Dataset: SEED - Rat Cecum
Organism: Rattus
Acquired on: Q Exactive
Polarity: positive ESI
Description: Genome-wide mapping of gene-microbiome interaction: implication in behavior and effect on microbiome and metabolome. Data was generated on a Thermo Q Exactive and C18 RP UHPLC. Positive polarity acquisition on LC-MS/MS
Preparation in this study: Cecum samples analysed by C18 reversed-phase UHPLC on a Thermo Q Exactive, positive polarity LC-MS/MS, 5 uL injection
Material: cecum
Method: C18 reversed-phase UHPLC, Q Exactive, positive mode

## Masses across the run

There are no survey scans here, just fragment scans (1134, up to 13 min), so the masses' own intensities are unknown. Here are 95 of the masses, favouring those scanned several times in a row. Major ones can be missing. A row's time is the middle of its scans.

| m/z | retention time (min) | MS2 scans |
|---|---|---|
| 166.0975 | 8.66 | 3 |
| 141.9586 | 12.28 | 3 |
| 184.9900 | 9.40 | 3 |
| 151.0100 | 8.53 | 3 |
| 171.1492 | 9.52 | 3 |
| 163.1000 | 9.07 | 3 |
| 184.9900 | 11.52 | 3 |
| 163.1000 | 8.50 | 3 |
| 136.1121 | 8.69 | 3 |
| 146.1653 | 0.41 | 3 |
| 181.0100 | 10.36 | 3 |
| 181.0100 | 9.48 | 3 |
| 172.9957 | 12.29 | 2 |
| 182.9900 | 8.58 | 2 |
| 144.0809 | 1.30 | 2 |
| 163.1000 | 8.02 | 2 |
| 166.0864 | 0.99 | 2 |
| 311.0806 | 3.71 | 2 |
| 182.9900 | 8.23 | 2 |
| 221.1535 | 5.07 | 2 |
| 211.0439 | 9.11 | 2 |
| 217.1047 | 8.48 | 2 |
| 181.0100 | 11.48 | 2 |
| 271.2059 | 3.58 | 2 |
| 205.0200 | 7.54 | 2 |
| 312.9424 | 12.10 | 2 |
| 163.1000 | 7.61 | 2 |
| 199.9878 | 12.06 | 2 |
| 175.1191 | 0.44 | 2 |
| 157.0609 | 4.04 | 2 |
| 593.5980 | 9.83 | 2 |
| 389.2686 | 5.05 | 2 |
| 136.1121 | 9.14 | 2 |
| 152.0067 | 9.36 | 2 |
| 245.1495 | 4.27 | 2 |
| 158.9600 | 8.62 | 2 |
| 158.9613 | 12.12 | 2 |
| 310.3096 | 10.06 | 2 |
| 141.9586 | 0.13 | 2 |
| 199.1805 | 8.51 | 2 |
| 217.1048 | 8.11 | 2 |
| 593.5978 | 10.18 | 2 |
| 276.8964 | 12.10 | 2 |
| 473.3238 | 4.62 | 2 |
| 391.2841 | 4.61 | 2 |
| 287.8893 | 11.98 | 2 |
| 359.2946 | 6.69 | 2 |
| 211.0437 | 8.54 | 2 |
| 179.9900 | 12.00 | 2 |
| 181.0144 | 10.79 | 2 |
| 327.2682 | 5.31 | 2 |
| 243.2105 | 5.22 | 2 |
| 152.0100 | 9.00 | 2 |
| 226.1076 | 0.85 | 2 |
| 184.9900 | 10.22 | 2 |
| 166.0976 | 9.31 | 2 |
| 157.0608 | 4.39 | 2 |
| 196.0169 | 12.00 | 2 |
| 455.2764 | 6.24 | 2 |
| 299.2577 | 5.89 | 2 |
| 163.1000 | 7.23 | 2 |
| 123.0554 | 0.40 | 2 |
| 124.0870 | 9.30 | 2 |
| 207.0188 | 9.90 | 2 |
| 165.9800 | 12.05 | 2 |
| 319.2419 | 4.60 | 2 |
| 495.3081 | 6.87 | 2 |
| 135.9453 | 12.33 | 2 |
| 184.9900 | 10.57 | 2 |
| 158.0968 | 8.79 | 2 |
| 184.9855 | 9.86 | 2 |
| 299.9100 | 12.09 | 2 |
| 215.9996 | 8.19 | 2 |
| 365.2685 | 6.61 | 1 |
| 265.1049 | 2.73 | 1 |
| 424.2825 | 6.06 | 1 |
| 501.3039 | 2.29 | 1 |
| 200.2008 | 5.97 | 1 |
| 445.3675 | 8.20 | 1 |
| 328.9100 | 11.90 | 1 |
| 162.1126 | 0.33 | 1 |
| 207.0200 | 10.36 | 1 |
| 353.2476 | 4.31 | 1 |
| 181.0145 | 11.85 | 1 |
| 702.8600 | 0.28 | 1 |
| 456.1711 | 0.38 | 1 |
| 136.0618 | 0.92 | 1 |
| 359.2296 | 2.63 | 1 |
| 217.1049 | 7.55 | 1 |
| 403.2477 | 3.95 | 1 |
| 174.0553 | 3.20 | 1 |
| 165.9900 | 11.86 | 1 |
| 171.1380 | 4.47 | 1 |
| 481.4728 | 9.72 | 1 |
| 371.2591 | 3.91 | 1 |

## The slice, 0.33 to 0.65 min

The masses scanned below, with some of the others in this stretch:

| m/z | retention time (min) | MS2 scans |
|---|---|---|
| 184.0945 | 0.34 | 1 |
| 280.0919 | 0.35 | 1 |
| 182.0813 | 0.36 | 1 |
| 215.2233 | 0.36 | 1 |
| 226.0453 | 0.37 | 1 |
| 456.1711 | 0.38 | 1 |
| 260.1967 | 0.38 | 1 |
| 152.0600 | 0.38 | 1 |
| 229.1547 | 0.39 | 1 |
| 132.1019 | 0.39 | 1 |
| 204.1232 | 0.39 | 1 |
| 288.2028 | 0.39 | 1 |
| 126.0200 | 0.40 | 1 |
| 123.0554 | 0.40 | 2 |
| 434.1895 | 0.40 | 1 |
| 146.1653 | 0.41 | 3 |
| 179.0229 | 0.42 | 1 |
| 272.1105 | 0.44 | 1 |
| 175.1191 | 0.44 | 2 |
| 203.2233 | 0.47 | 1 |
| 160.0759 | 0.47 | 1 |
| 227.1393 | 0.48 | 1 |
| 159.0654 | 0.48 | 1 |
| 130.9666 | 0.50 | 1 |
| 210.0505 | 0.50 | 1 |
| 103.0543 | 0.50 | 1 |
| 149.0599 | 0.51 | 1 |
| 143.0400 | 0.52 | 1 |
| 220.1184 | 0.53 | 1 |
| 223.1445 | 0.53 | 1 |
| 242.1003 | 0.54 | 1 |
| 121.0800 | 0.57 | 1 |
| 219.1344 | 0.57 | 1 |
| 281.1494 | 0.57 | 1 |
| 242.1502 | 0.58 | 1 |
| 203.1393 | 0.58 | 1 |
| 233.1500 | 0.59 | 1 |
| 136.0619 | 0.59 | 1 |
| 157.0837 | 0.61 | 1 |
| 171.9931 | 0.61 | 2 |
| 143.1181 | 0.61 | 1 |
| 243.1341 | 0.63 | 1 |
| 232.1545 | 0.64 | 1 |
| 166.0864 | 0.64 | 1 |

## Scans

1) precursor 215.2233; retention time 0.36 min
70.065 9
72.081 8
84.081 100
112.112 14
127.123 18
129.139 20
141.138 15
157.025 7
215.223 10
C11H27N4+; most likely C11H26N4 as [M+H]+. No structure assigned. Likely class: Organonitrogen compounds.
Ranked candidates for C11H26N4 [M+H]+:
  C=NCCCNCCCCNCCCN, p=0.23
  1,4,8,12-tetrazacyclopentadecane, C1CNCCCNCCNCCCNC1, p=0.06
  1,4,7,11-tetrazacyclopentadecane, C1CCNCCNCCNCCCNC1, p=0.04
  something else, p=0.67

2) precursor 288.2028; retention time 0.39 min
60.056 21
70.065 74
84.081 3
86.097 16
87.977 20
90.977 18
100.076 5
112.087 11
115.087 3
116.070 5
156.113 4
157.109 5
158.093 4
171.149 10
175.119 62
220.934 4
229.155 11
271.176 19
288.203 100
Formula C12H25N5O3, ion [M+H]+. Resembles 2-(2-amino-5-carbamimidamidopentanamido)-3-methylpentanoic acid (CCC(C)C(NC(=O)C(N)CCCN=C(N)N)C(=O)O) but not peak for peak; possibly an isomer. The isomer isoleucylarginine (CCC(C)C(N)C(=O)NC(CCCN=C(N)N)C(=O)O) fits about as well. Belongs to Organic acids and derivatives / Carboxylic acids and derivatives.

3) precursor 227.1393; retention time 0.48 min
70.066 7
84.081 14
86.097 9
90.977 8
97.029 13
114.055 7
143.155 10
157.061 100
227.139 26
[M+H]+ of C11H18N2O3; best candidate, uncertain: pentobarbital, CCCC(C)C1(CC)C(=O)NC(=O)NC1=O.
Ranked candidates for C11H18N2O3 [M+H]+:
  pentobarbital, CCCC(C)C1(CC)C(=O)NC(=O)NC1=O, p=0.58
  Amobarbital, CCC1(CCC(C)C)C(=O)N=C(O)NC1=O, p=0.14
  5-ethyl-5-pentan-3-yl-1,3-diazinane-2,4,6-trione, CCC(CC)C1(CC)C(=O)NC(=O)NC1=O, p=0.08
  something else, p=0.20

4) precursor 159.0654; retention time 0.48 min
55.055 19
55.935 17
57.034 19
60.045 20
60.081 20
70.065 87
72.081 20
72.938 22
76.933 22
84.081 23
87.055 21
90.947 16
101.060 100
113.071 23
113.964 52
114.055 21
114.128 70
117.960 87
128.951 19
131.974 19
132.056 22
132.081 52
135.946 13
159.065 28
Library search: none. No confident formula. Precursor loses HCN to 132.056. Low-mass fragments fit 132.056 C7H6N3+, 114.055 C5H8NO2+, 113.071 C5H9N2O+, 101.060 C5H9O2+, 87.055 C3H7N2O+.

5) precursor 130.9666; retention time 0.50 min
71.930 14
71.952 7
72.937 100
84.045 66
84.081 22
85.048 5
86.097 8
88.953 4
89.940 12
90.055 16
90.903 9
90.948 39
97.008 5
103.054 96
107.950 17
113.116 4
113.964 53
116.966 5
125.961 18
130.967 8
Reads as iron adduct ion (FeC2H5NO2+).

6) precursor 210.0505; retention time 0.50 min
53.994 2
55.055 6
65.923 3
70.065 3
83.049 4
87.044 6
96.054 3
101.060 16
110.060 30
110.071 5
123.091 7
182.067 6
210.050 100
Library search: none. No confident formula. Low-mass fragments fit 110.071 C5H8N3+, 110.060 C6H8NO+, 101.060 C5H9O2+, 87.044 C4H7O2+, 55.055 C4H7+.

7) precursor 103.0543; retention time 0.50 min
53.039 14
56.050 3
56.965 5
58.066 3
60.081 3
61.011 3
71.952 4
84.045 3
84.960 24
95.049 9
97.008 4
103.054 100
Ion formula C8H7+; adduct and structure open. A better scan would help confirm this.

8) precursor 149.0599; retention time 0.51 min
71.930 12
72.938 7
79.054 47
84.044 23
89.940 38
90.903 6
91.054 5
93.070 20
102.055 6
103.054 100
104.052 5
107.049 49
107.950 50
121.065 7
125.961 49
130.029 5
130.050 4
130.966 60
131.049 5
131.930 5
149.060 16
C9H9O2+; most likely C9H8O2 as [M+H]+. No structure assigned.

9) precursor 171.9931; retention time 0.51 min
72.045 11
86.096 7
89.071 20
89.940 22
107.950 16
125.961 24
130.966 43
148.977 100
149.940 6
Likely inorganic or metal-containing ion.

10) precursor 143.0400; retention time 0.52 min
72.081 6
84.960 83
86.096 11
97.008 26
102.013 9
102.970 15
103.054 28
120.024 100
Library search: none. No confident formula.

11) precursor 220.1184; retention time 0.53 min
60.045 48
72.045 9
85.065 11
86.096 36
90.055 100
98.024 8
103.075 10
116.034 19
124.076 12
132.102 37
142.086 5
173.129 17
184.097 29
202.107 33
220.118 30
Level 3: C9H17NO5 | [M+H]+ | pantothenic acid or isomer | OCC(C)(C)C(O)C(=O)NCCC(=O)O. (Organooxygen compounds)

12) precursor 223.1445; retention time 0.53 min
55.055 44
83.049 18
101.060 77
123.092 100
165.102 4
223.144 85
Best ion formula, uncertain: C12H19N2O2+.

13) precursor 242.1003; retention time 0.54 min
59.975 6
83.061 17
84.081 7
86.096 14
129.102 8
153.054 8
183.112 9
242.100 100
Appears at about the same time as scan 11, and the two masses fit one molecule, C9H17NO5, as [M+H]+ there and [M+Na]+ here. So this ion is probably C9H17NNaO5+.

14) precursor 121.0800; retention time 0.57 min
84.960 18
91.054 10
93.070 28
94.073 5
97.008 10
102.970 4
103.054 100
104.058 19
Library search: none. No confident formula.

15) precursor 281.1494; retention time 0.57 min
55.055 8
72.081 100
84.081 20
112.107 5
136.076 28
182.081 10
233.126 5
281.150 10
[M+H]+ of C14H20N2O4; probably Val-Tyr, CC(C)C(N)C(=O)NC(Cc1ccc(O)cc1)C(=O)O or a near isomer. Likely class: Carboxylic acids and derivatives.

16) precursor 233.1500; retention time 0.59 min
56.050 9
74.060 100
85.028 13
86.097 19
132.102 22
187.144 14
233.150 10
C10H21N2O4+; most likely C10H20N2O4 as [M+H]+. No structure assigned. Likely class: Carboxylic acids and derivatives.

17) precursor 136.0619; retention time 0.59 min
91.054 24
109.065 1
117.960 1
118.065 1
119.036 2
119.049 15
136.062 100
Ion formula C5H6N5+; adduct and structure open.

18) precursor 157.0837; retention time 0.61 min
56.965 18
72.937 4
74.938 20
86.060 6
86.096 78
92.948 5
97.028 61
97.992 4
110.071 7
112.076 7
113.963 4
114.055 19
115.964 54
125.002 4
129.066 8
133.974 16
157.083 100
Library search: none. No confident formula. Low-mass fragments fit 129.066 C5H9N2O2+, 114.055 C5H8NO2+, 112.076 C6H10NO+, 110.071 C5H8N3+, 97.028 C5H5O2+.

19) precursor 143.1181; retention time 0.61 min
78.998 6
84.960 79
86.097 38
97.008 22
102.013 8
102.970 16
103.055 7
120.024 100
C7H15N2O+; most likely C7H14N2O as [M+H]+. No structure assigned. Some main peaks are unassigned, so the spectrum may be mixed.

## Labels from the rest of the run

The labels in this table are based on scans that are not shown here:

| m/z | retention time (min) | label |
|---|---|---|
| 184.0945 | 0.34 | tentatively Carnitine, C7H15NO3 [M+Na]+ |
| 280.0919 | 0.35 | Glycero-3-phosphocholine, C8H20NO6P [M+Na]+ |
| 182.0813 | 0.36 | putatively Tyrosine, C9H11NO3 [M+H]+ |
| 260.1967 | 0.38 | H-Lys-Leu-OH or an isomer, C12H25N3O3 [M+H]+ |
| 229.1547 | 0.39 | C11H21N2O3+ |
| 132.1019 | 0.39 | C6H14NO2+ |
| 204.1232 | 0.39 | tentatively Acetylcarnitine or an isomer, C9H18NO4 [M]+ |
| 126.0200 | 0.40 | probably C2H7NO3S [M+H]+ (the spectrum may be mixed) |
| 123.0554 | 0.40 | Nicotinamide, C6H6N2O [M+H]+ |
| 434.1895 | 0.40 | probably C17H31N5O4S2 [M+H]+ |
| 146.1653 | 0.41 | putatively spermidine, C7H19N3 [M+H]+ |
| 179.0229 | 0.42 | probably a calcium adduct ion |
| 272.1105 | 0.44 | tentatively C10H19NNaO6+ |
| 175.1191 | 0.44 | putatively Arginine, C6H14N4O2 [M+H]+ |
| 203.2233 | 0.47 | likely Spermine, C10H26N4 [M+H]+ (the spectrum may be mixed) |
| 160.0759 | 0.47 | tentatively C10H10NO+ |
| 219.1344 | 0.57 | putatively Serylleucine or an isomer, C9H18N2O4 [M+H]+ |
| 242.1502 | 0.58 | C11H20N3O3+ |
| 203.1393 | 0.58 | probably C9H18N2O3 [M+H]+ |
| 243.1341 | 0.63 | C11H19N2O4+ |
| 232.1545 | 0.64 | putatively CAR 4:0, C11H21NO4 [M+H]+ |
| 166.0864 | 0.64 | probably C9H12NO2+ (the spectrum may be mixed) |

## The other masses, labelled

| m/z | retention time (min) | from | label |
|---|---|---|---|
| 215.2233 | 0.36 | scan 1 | probably C11H26N4 [M+H]+ |
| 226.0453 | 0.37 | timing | probably [M+2Na-H]+ of the molecule that gives 182.0813 (putatively Tyrosine) |
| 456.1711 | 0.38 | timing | probably [M+Na]+ of the molecule that gives 434.1895 (C17H31N5O4S2) |
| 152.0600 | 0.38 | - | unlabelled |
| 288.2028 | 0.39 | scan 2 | tentatively 2-(2-amino-5-carbamimidamidopentanamido)-3-methylpentanoic acid or an isomer, C12H25N5O3 [M+H]+ |
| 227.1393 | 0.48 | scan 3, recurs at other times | tentatively pentobarbital, C11H18N2O3 [M+H]+ (perhaps background, or a peak's tail) |
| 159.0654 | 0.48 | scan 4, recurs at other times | unlabelled (perhaps background, or a peak's tail) |
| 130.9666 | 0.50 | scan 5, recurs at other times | probably an iron adduct ion (perhaps background, or a peak's tail) |
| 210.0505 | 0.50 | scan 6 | unlabelled |
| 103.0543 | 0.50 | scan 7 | probably C8H7+ |
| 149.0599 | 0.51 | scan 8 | probably C9H8O2 [M+H]+ |
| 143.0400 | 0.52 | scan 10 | unlabelled |
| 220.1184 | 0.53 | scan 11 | tentatively pantothenic acid or an isomer, C9H17NO5 [M+H]+ |
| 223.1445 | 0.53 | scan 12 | tentatively C12H19N2O2+ |
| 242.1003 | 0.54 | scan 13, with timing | probably [M+Na]+ of the molecule that gives 220.1184 (tentatively pantothenic acid or an isomer) |
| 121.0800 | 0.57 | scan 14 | unlabelled |
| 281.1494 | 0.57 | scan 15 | likely Val-Tyr or an isomer, C14H20N2O4 [M+H]+ |
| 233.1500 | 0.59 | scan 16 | probably C10H20N2O4 [M+H]+ |
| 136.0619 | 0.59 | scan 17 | probably C5H6N5+ |
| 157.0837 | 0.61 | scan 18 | unlabelled |
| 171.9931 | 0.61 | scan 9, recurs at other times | probably an inorganic or metal-containing ion (perhaps background, or a peak's tail) |
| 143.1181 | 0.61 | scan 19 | probably C7H14N2O [M+H]+ (the spectrum may be mixed) |

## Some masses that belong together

- At 0.36 min, 2 masses probably come from one molecule, putatively Tyrosine (C9H11NO3): 182.0813 [M+H]+ and 226.0453 [M+2Na-H]+.
- At 0.40 min, 2 masses probably come from one molecule, C17H31N5O4S2: 434.1895 [M+H]+ and 456.1711 [M+Na]+.
- At 0.53 min, 2 masses probably come from one molecule, tentatively pantothenic acid or an isomer (C9H17NO5): 220.1184 [M+H]+ and 242.1003 [M+Na]+.